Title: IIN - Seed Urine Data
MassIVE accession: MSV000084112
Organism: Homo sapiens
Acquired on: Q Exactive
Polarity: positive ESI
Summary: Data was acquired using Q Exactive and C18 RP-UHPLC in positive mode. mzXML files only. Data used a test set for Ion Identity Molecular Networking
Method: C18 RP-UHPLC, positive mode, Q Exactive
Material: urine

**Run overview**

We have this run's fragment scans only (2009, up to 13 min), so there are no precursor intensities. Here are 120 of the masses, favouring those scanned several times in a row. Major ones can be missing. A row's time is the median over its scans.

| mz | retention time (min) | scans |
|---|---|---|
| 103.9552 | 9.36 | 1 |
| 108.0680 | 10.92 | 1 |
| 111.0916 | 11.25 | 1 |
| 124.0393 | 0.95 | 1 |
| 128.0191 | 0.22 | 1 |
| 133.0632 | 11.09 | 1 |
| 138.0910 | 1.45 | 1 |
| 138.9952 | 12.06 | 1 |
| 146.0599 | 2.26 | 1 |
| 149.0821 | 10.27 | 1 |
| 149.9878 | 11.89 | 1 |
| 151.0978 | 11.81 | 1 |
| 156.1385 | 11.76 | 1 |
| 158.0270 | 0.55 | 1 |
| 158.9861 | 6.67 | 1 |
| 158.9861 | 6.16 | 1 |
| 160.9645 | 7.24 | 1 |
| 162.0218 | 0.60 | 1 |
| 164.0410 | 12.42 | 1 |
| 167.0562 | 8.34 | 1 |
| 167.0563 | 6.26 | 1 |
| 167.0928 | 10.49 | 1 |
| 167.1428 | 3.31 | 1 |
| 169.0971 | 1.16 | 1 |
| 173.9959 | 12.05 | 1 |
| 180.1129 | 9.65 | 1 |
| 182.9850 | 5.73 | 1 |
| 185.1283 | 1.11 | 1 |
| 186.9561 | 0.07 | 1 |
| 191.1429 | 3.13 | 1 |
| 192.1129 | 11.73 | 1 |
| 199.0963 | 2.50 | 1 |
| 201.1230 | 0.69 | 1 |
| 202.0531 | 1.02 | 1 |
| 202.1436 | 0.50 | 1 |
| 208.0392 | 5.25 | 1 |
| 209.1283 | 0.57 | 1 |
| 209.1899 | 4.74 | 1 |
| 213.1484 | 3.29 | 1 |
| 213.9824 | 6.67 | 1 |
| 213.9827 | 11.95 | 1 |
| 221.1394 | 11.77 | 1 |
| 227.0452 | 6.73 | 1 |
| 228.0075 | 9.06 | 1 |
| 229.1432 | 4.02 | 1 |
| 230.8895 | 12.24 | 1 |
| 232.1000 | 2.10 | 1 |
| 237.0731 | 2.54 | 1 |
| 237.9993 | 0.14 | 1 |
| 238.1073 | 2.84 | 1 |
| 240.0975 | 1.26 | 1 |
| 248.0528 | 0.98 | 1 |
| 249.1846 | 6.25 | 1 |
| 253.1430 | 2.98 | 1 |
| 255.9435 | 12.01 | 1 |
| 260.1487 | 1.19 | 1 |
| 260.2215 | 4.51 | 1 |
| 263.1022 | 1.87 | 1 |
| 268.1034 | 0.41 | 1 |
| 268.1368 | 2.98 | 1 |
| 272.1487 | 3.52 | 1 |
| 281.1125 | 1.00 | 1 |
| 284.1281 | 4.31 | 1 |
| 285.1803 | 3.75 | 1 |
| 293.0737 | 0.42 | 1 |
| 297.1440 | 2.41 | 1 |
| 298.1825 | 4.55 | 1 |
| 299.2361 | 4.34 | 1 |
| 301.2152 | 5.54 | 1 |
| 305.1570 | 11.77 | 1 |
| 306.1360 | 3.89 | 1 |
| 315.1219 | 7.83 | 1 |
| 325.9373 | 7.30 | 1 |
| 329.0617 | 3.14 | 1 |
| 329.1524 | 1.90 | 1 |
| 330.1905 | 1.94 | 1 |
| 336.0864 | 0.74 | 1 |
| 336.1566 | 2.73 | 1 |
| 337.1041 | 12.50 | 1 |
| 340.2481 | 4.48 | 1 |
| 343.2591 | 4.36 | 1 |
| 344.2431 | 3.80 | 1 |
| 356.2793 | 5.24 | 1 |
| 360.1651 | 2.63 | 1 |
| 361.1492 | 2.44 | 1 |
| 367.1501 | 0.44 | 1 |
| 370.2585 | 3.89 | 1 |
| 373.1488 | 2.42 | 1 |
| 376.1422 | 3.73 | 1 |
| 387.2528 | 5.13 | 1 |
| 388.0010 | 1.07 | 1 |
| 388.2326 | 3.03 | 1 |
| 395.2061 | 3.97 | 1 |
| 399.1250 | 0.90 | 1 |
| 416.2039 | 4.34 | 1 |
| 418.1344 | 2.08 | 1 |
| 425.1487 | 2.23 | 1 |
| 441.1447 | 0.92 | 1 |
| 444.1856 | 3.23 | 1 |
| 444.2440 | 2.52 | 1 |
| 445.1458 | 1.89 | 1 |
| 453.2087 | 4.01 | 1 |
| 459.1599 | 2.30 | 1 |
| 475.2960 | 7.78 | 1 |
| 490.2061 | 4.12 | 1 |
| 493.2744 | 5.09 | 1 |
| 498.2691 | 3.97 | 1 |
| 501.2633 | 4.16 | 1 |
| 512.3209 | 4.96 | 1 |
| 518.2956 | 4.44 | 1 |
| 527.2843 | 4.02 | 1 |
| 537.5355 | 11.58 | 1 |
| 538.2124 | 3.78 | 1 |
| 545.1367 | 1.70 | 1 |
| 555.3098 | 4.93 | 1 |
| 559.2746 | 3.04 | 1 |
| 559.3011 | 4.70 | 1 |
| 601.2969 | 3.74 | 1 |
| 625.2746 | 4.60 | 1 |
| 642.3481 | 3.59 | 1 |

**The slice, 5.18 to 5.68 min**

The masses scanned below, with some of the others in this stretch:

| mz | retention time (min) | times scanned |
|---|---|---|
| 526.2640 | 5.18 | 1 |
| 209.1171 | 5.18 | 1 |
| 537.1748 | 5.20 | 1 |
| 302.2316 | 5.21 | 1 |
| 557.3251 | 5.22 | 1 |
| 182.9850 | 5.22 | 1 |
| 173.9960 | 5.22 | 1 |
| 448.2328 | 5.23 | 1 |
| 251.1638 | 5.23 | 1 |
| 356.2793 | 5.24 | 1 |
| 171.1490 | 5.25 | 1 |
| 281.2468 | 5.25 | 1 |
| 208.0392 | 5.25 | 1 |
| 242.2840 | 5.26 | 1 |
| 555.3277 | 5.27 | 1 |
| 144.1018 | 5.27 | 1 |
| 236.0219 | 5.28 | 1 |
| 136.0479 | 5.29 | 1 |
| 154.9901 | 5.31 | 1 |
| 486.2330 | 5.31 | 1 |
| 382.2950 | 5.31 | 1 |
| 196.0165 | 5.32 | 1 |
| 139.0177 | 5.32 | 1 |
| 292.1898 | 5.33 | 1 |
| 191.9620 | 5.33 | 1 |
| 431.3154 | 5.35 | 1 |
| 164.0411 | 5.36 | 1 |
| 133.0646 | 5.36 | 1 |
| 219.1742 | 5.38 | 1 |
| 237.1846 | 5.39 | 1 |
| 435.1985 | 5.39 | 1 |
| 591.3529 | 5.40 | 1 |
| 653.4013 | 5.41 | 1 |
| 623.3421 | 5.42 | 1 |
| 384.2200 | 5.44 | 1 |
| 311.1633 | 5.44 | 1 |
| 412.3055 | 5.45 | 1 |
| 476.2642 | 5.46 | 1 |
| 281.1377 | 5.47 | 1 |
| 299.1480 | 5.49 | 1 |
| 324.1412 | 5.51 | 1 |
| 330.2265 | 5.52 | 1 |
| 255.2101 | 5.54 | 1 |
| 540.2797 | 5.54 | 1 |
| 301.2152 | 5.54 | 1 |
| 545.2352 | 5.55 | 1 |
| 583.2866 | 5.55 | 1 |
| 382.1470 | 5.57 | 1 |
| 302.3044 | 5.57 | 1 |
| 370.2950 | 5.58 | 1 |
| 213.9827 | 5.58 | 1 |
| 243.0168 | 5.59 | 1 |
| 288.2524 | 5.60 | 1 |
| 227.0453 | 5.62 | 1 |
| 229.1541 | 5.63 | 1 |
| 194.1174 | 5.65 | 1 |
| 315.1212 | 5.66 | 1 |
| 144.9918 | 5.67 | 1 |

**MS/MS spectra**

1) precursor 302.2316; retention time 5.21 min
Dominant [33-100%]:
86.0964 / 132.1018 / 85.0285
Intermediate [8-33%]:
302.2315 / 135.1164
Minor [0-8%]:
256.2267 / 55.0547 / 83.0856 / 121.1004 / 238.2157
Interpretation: C16H32NO4+; most likely C16H31NO4 as [M+H]+. No structure assigned. Estimated probability 0.96. Class: Carboxylic acids and derivatives.
Peak assignments: m/z 302.2315 C16H32NO4+ (precursor); m/z 256.2267 C15H30NO2+ (CH2O2 lost); m/z 238.2157 C15H28NO+ (CH2O2 + H2O lost); m/z 135.1164 C10H15+; m/z 132.1018 C6H14NO2+; m/z 121.1004 C9H13+; m/z 86.0964 C5H12N+; m/z 85.0285 C4H5O2+; m/z 83.0856 C6H11+; m/z 55.0547 C4H7+

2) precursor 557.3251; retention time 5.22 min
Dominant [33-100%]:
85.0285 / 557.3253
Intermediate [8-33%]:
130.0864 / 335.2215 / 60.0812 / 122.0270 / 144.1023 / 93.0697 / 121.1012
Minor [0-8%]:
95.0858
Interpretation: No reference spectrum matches. Candidate ion formulas, none certain: C28H49N2O7S+ 0.15. By mass alone: 144.1023 C7H14NO2+, 130.0864 C6H12NO2+, 121.1012 C9H13+, 95.0858 C7H11+, 93.0697 C7H9+, 85.0285 C4H5O2+, 60.0812 C3H10N+. Often a marker: 85.0285 (the acylcarnitine marker); isomers are possible.

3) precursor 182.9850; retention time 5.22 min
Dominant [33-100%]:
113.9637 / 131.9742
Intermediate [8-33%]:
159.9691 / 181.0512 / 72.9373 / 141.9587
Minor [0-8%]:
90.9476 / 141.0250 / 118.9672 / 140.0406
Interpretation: Reads as inorganic or metal-containing ion. Estimated probability 0.80.

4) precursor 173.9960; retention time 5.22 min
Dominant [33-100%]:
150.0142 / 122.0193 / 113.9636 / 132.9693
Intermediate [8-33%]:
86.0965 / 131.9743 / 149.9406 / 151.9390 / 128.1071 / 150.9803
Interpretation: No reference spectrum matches. No confident formula.

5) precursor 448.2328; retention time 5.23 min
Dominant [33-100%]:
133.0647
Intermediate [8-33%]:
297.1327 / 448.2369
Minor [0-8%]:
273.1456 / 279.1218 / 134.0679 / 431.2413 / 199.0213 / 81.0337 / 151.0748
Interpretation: C24H34NO7+; most likely C24H30O7 as [M+NH4]+. No structure assigned. Estimated probability 0.90.
Peak assignments: m/z 448.2369 C24H34NO7+ (precursor); m/z 297.1327 C15H21O6+; m/z 279.1218 C15H19O5+; m/z 151.0748 C9H11O2+; m/z 133.0647 C9H9O+; m/z 81.0337 C5H5O+

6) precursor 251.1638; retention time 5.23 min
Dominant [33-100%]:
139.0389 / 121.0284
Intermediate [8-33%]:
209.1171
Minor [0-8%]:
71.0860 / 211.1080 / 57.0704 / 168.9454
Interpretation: C15H23O3+; most likely C15H22O3 as [M+H]+. No structure assigned. Estimated probability 0.99.
Peak assignments: m/z 209.1171 C12H17O3+ (C3H6 lost); m/z 139.0389 C7H7O3+; m/z 121.0284 C7H5O2+; m/z 71.0860 C5H11+; m/z 57.0704 C4H9+
Ranked candidates for C15H22O3 [M+H]+: 17% 2-Ethylhexyl salicylate, CCCCC(CC)COC(=O)c1ccccc1O; 4% Octylparaben, CCCCCCCCOC(=O)c1ccc(O)cc1; 3% propan-2-yl 4-pentoxybenzoate, CCCCCOc1ccc(C(=O)OC(C)C)cc1; 76% other

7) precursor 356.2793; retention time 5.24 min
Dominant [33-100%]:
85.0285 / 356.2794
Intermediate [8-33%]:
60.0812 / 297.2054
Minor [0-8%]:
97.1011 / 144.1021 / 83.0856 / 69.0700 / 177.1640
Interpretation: Level 3: CAR 13:1 | C20H37NO4 | [M+H]+.
Peak assignments: m/z 356.2794 C20H38NO4+ (precursor); m/z 297.2054 C17H29O4+ (C3H9N lost); m/z 97.1011 C7H13+; m/z 85.0285 C4H5O2+; m/z 60.0812 C3H10N+

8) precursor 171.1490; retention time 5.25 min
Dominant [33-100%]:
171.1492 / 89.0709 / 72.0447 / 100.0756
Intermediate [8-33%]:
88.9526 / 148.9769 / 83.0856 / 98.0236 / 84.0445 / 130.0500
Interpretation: C9H19N2O+; most likely C9H18N2O as [M+H]+. No structure assigned. A better scan would help confirm this. Estimated probability 0.85.
Peak assignments: m/z 171.1492 C9H19N2O+ (precursor); m/z 100.0756 C5H10NO+ (C4H9N lost); m/z 89.0709 C3H9N2O+ (C6H10 lost); m/z 84.0445 C4H6NO+ (C5H13N lost); m/z 83.0856 C6H11+ (C3H8N2O lost); m/z 72.0447 C3H6NO+ (C6H13N lost)

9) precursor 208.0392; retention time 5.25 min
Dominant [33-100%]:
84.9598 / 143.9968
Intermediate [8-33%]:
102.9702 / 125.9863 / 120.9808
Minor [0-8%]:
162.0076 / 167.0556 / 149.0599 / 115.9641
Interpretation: Probably not a sample metabolite as such: calcium adduct ion, CaC7H10N3O2+. Estimated probability 0.80.

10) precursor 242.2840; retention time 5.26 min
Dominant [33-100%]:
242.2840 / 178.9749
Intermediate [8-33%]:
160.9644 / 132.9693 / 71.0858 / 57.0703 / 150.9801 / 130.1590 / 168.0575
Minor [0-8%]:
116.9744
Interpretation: Composition C16H36N+; not identified further.

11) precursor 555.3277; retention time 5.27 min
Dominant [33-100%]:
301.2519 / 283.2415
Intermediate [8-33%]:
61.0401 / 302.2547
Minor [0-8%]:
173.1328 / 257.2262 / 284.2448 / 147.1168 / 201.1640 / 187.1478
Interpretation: C28H47N2O9+; most likely C28H43NO9 as [M+NH4]+. No structure assigned. Estimated probability 0.73.
Peak assignments: m/z 301.2519 C21H33O+; m/z 283.2415 C21H31+; m/z 257.2262 C19H29+; m/z 173.1328 C13H17+
Ranked candidates for C28H43NO9 [M+NH4]+: 13% CC(=O)C1CCC2C3CCC4CC(OC(=O)NC5OC(C(=O)O)C(O)C(O)C5O)CCC4(C)C3CCC12C (in silico); 87% other

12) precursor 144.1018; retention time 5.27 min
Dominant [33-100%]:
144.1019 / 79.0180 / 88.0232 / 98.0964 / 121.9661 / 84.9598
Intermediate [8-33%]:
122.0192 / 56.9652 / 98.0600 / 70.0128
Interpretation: Composition C7H14NO2+; not identified further.

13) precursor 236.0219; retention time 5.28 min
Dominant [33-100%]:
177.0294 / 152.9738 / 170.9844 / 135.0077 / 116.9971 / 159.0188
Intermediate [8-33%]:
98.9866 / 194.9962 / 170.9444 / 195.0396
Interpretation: Probably not a sample metabolite as such: calcium adduct ion, CaC7H8N4O3+. Estimated probability 0.57.

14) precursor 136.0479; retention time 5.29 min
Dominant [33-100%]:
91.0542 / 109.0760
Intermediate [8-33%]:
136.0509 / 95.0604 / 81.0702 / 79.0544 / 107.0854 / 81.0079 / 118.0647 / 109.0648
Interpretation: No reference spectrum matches. No confident formula. By mass alone: 81.0702 C6H9+.

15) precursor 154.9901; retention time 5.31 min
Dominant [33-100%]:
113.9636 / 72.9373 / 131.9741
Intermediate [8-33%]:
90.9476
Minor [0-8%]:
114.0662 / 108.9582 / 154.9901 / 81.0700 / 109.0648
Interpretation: Reads as inorganic or metal-containing ion. Estimated probability 0.80.

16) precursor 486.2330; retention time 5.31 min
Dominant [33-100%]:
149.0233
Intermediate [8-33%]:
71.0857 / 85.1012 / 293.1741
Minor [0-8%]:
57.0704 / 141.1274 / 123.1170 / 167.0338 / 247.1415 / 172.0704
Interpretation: C23H36NO10+; most likely C23H32O10 as [M+NH4]+. No structure assigned. Estimated probability 0.93. Class: Organooxygen compounds.
Peak assignments: m/z 293.1741 C17H25O4+; m/z 149.0233 C8H5O3+; m/z 141.1274 C9H17O+; m/z 85.1012 C6H13+; m/z 71.0857 C5H11+; m/z 57.0704 C4H9+

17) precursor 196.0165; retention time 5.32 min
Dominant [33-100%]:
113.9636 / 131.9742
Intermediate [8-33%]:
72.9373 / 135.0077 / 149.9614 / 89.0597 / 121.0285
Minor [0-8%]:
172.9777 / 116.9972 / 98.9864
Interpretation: Reads as inorganic or metal-containing ion. Estimated probability 0.80.

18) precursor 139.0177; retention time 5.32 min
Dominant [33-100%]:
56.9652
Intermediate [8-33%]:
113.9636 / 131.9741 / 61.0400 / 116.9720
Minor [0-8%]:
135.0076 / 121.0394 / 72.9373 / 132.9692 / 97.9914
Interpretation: Reads as inorganic or metal-containing ion. A better scan would help confirm this. Estimated probability 0.78.

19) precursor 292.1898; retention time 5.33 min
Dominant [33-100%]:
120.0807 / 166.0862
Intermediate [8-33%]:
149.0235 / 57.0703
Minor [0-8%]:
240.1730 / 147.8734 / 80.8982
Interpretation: [M+H]+ of C17H25NO3, probably Phe-C8:0, CCCCCCCC(=O)NC(Cc1ccccc1)C(=O)O. Estimated probability 0.72. Class: Carboxylic acids and derivatives.
Peak assignments: m/z 166.0862 C9H12NO2+ (piece *NC(Cc1ccccc1)C(=O)O); m/z 149.0235 C8H5O3+; m/z 120.0807 C8H10N+ phenylalanine immonium; m/z 57.0703 C4H9+ (piece *CCCC)
Ranked candidates for C17H25NO3 [M+H]+: 72% Phe-C8:0, CCCCCCCC(=O)NC(Cc1ccccc1)C(=O)O; 28% other

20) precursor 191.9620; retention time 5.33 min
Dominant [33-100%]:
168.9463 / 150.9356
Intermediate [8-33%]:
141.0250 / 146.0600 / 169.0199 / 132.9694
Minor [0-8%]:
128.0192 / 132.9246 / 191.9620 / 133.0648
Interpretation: Probably not a sample metabolite as such: iron adduct ion, FeC3H7N3OCl+. Estimated probability 0.85.

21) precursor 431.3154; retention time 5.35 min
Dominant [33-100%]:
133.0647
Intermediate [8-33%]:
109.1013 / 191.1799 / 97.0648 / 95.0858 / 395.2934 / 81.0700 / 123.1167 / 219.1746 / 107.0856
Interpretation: Composition C27H43O4+; not identified further. Estimated probability 0.93.
Peak assignments: m/z 395.2934 C27H39O2+ (2 H2O lost); m/z 219.1746 C15H23O+; m/z 191.1799 C14H23+; m/z 133.0647 C9H9O+; m/z 123.1167 C9H15+; m/z 109.1013 C8H13+; m/z 107.0856 C8H11+; m/z 97.0648 C6H9O+; m/z 95.0858 C7H11+; m/z 81.0700 C6H9+

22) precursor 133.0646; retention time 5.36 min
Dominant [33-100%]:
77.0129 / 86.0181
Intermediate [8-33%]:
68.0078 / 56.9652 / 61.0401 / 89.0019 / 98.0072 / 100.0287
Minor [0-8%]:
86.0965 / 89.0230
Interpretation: Best ion formula, uncertain: C9H9O+. May be an in-source fragment. Much of the strong signal is not assigned to this ion.

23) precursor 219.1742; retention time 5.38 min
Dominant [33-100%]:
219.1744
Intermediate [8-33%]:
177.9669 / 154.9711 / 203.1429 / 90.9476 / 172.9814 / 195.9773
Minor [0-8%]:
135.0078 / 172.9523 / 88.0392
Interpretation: Best ion formula, uncertain: C15H23O+.

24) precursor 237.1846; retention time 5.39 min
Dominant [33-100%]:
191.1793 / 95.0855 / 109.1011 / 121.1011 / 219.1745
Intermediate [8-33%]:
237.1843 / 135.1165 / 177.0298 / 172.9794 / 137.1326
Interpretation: C15H25O2+; most likely C15H24O2 as [M+H]+. No structure assigned. Estimated probability 0.95.
Peak assignments: m/z 237.1843 C15H25O2+ (precursor); m/z 219.1745 C15H23O+ (H2O lost); m/z 191.1793 C14H23+ (CH2O2 lost); m/z 137.1326 C10H17+; m/z 135.1165 C10H15+; m/z 121.1011 C9H13+; m/z 109.1011 C8H13+; m/z 95.0855 C7H11+
Ranked candidates for C15H24O2 [M+H]+: 26% farnesoic acid, CC(C)=CCCC(C)=CCCC(C)=CC(=O)O; 6% Sanghuanglin, C=C1CCCC(C)(C)C1CCC(C)=CC(=O)O; 4% 3,5,6,10-tetramethylundeca-2,4,9-trienoic acid, CC(C)=CCCC(C)C(C)=CC(C)=CC(=O)O; 64% other

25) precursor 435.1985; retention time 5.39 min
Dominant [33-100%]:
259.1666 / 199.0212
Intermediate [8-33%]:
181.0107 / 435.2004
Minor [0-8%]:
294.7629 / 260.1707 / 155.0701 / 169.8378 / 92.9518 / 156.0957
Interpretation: C21H32NaO8+; most likely C21H32O8 as [M+Na]+. No structure assigned. Estimated probability 0.97.
Peak assignments: m/z 435.2004 C21H32NaO8+ (precursor); m/z 259.1666 C15H24NaO2+; m/z 199.0212 C6H8NaO6+; m/z 181.0107 C6H6NaO5+; m/z 155.0701 C8H11O3+

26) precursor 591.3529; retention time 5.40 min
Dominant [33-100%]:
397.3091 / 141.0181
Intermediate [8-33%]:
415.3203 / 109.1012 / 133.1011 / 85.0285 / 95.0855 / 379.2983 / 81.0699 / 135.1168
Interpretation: C33H51O9+; most likely C33H50O9 as [M+H]+. No structure assigned. Estimated probability 0.78.
Peak assignments: m/z 415.3203 C27H43O3+; m/z 397.3091 C27H41O2+; m/z 379.2983 C27H39O+; m/z 141.0181 C6H5O4+; m/z 135.1168 C10H15+; m/z 133.1011 C10H13+; m/z 109.1012 C8H13+; m/z 95.0855 C7H11+; m/z 85.0285 C4H5O2+; m/z 81.0699 C6H9+

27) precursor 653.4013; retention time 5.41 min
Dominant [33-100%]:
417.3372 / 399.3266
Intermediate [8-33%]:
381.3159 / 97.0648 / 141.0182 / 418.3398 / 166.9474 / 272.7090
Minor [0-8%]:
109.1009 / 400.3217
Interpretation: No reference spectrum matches. Candidate ion formulas, none certain: C37H58NaO8+ 0.47; C34H57N2O10+ 0.08. By mass alone: 141.0182 C6H5O4+, 109.1009 C8H13+, 97.0648 C6H9O+.

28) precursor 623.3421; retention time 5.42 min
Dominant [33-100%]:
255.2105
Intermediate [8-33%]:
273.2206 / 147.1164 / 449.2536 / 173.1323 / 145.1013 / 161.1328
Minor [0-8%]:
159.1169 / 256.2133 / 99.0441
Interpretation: C33H51O11+; most likely C33H50O11 as [M+H]+. No structure assigned. Estimated probability 0.94.
Peak assignments: m/z 449.2536 C25H37O7+; m/z 273.2206 C19H29O+; m/z 255.2105 C19H27+; m/z 173.1323 C13H17+; m/z 161.1328 C12H17+; m/z 159.1169 C12H15+; m/z 147.1164 C11H15+; m/z 145.1013 C11H13+
Ranked candidates for C33H50O11 [M+H]+: 14% CC1C2C(CC3C4CCC5CC(OC6OC(C(=O)O)C(O)C(O)C6O)CCC5(C)C4CCC32C)OC12CCC(C(=O)O)CO2 (in silico); 86% other

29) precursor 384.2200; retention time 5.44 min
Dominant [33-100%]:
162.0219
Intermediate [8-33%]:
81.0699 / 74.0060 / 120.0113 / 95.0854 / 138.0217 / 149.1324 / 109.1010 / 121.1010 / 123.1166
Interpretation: C20H34NO4S+; most likely C20H33NO4S as [M+H]+. No structure assigned. Estimated probability 0.96.
Peak assignments: m/z 162.0219 C5H8NO3S+; m/z 149.1324 C11H17+; m/z 138.0217 C3H8NO3S+; m/z 123.1166 C9H15+; m/z 121.1010 C9H13+; m/z 120.0113 C3H6NO2S+; m/z 109.1010 C8H13+; m/z 95.0854 C7H11+; m/z 81.0699 C6H9+; m/z 74.0060 C2H4NS+

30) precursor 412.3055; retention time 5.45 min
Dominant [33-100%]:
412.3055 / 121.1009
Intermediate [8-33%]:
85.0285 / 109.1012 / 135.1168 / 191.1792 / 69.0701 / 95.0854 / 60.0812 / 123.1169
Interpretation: [M+H]+ of CAR 16:2;O, C23H41NO5 (rule-based lipid annotation).
Peak assignments: m/z 412.3055 C23H42NO5+ (precursor); m/z 191.1792 C14H23+; m/z 135.1168 C10H15+; m/z 123.1169 C9H15+; m/z 121.1009 C9H13+; m/z 109.1012 C8H13+; m/z 95.0854 C7H11+; m/z 85.0285 C4H5O2+; m/z 69.0701 C5H9+; m/z 60.0812 C3H10N+

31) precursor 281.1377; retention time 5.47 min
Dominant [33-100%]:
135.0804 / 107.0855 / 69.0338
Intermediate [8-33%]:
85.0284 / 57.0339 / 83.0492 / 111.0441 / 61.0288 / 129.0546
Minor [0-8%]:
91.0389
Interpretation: Composition C15H21O5+; not identified further. Estimated probability 1.00.
Peak assignments: m/z 135.0804 C9H11O+; m/z 129.0546 C6H9O3+; m/z 111.0441 C6H7O2+; m/z 107.0855 C8H11+; m/z 91.0389 C3H7O3+; m/z 85.0284 C4H5O2+; m/z 83.0492 C5H7O+; m/z 69.0338 C4H5O+; m/z 61.0288 C2H5O2+; m/z 57.0339 C3H5O+
Ranked candidates for C15H22O6 [M+H-H2O]+: 27% Cc1ccc(C2OC(CO)C(O)C(C(O)CO)O2)cc1C; 9% Cc1ccc(C2OCC(O)C(C(O)C(O)CO)O2)cc1C; 7% Cc1ccc(C2OCC(O)C(C(O)C(O)CO)O2)c(C)c1; 57% other

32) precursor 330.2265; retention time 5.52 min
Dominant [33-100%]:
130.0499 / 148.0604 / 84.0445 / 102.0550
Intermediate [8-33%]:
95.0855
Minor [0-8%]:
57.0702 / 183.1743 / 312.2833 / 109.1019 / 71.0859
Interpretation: [M+H]+, C17H31NO5, CCCCCCCCCCCC(=O)NC(CCC(=O)O)C(=O)O, glutamate dodecanoic acid [level 2] Chain, branch and double-bond positions are not determined.
Peak assignments: m/z 183.1743 C12H23O+; m/z 148.0604 C5H10NO4+; m/z 130.0499 C5H8NO3+; m/z 109.1019 C8H13+; m/z 102.0550 C4H8NO2+; m/z 95.0855 C7H11+; m/z 84.0445 C4H6NO+; m/z 71.0859 C5H11+; m/z 57.0702 C4H9+

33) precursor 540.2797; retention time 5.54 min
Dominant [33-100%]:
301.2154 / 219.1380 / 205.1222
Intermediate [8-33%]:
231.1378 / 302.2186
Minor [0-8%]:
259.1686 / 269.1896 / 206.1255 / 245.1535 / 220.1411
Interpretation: C27H42NO10+; most likely C27H38O10 as [M+NH4]+. No structure assigned. Estimated probability 0.98.
Peak assignments: m/z 301.2154 C20H29O2+; m/z 259.1686 C17H23O2+; m/z 231.1378 C15H19O2+; m/z 219.1380 C14H19O2+; m/z 205.1222 C13H17O2+

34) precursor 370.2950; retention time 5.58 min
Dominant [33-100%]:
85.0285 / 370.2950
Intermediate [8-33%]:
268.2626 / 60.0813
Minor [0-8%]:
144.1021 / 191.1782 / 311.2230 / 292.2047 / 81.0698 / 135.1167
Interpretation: Lipid: CAR 14:1 (C21H39NO4, [M+H]+). Double-bond position and branching are not determined.
Peak assignments: m/z 370.2950 C21H40NO4+ (precursor); m/z 268.2626 C17H34NO+; m/z 85.0285 C4H5O2+; m/z 60.0813 C3H10N+

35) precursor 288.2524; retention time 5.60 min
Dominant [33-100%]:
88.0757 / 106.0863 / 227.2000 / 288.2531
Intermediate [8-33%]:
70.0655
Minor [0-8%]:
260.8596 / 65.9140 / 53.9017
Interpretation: Lauryl diethanolamide, CCCCCCCCCCCC(=O)N(CCO)CCO or a close isomer (C16H33NO3, [M+H]+). Estimated probability 0.99. Class: Fatty Acyls.
Peak assignments: m/z 288.2531 C16H34NO3+ (precursor); m/z 227.2000 C14H27O2+ (C2H7NO lost); m/z 106.0863 C4H12NO2+; m/z 88.0757 C4H10NO+; m/z 70.0655 C4H8N+
Ranked candidates for C16H33NO3 [M+H]+: 11% Lauryl diethanolamide, CCCCCCCCCCCC(=O)N(CCO)CCO; 89% other

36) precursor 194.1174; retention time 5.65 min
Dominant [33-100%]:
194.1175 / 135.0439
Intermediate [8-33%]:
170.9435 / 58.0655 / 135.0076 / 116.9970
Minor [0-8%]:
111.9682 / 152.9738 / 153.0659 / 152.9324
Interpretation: Composition C11H16NO2+; not identified further. Estimated probability 0.96.
Peak assignments: m/z 194.1175 C11H16NO2+ (precursor); m/z 135.0439 C8H7O2+ (C3H9N lost); m/z 58.0655 C3H8N+

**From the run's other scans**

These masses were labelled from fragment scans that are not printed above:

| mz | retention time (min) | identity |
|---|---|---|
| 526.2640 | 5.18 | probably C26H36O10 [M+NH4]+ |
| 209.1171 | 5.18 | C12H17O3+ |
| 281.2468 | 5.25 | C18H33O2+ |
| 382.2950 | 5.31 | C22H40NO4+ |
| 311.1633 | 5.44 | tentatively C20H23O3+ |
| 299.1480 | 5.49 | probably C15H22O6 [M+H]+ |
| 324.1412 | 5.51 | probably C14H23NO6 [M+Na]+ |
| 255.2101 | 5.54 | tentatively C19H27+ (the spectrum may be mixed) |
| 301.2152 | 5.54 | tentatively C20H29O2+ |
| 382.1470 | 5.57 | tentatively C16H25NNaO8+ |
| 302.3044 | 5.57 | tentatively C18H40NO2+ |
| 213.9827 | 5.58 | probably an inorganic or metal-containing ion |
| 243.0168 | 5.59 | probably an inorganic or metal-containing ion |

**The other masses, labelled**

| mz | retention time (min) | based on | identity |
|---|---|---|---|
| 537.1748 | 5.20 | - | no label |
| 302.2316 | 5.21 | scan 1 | probably C16H31NO4 [M+H]+ |
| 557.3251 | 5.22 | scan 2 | no label |
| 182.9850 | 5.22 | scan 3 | probably an inorganic or metal-containing ion |
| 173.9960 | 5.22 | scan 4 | no label |
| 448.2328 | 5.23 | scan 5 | probably C24H30O7 [M+NH4]+ |
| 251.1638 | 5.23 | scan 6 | probably C15H22O3 [M+H]+ |
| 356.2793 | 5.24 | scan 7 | CAR 13:1, C20H37NO4 [M+H]+ |
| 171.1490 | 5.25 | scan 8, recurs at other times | probably C9H18N2O [M+H]+ (perhaps background, or a peak's tail) |
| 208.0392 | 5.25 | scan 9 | probably a calcium adduct ion |
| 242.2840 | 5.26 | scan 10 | probably C16H36N+ |
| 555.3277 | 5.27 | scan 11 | probably C28H43NO9 [M+NH4]+ |
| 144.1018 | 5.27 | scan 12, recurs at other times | probably C7H14NO2+ (perhaps background, or a peak's tail) |
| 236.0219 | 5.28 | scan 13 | probably a calcium adduct ion |
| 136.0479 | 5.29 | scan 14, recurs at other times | no label (perhaps background, or a peak's tail) |
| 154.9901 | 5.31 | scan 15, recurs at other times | probably an inorganic or metal-containing ion (perhaps background, or a peak's tail) |
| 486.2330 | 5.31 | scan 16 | probably C23H32O10 [M+NH4]+ |
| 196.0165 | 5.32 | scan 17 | probably an inorganic or metal-containing ion |
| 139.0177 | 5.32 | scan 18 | probably an inorganic or metal-containing ion |
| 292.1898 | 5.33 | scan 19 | likely Phe-C8:0, C17H25NO3 [M+H]+ |
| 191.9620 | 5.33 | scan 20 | probably an iron adduct ion |
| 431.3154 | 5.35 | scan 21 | C27H43O4+ |
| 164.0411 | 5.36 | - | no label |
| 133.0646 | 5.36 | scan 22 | tentatively C9H9O+ (the spectrum may be mixed) |
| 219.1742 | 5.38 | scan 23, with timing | probably [M+H-H2O]+ of the molecule that gives 237.1846 (C15H24O2) |
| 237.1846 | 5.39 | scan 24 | probably C15H24O2 [M+H]+ |
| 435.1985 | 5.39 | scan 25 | probably C21H32O8 [M+Na]+ |
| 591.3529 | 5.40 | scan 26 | probably C33H50O9 [M+H]+ |
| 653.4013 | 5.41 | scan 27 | no label |
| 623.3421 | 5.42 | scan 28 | probably C33H50O11 [M+H]+ |
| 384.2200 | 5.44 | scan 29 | probably C20H33NO4S [M+H]+ |
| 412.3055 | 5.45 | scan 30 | CAR 16:2;O, C23H41NO5 [M+H]+ |
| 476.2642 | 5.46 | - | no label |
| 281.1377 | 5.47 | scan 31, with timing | probably [M+H-H2O]+ of the molecule that gives 299.1480 (C15H22O6) |
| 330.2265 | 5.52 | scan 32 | putatively glutamate dodecanoic acid or an isomer, C17H31NO5 [M+H]+ |
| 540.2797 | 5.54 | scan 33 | probably C27H38O10 [M+NH4]+ |
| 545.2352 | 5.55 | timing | probably [M+Na]+ of the molecule that gives 540.2797 (C27H38O10) |
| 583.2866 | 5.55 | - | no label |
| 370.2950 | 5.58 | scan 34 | CAR 14:1, C21H39NO4 [M+H]+ |
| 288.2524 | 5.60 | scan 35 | Lauryl diethanolamide or an isomer, C16H33NO3 [M+H]+, usually a lab contaminant |
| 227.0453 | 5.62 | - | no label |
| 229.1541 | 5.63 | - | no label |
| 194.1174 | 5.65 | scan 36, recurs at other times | C11H16NO2+ (perhaps background, or a peak's tail) |
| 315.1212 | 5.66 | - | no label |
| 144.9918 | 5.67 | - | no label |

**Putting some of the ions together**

- At 5.39 min, 2 masses probably come from one molecule, C15H24O2: 237.1846 [M+H]+ and 219.1742 [M+H-H2O]+.
- At 5.49 min, 2 masses probably come from one molecule, C15H22O6: 299.1480 [M+H]+ and 281.1377 [M+H-H2O]+.
- At 5.54 min, 2 masses probably come from one molecule, C27H38O10: 540.2797 [M+NH4]+ and 545.2352 [M+Na]+.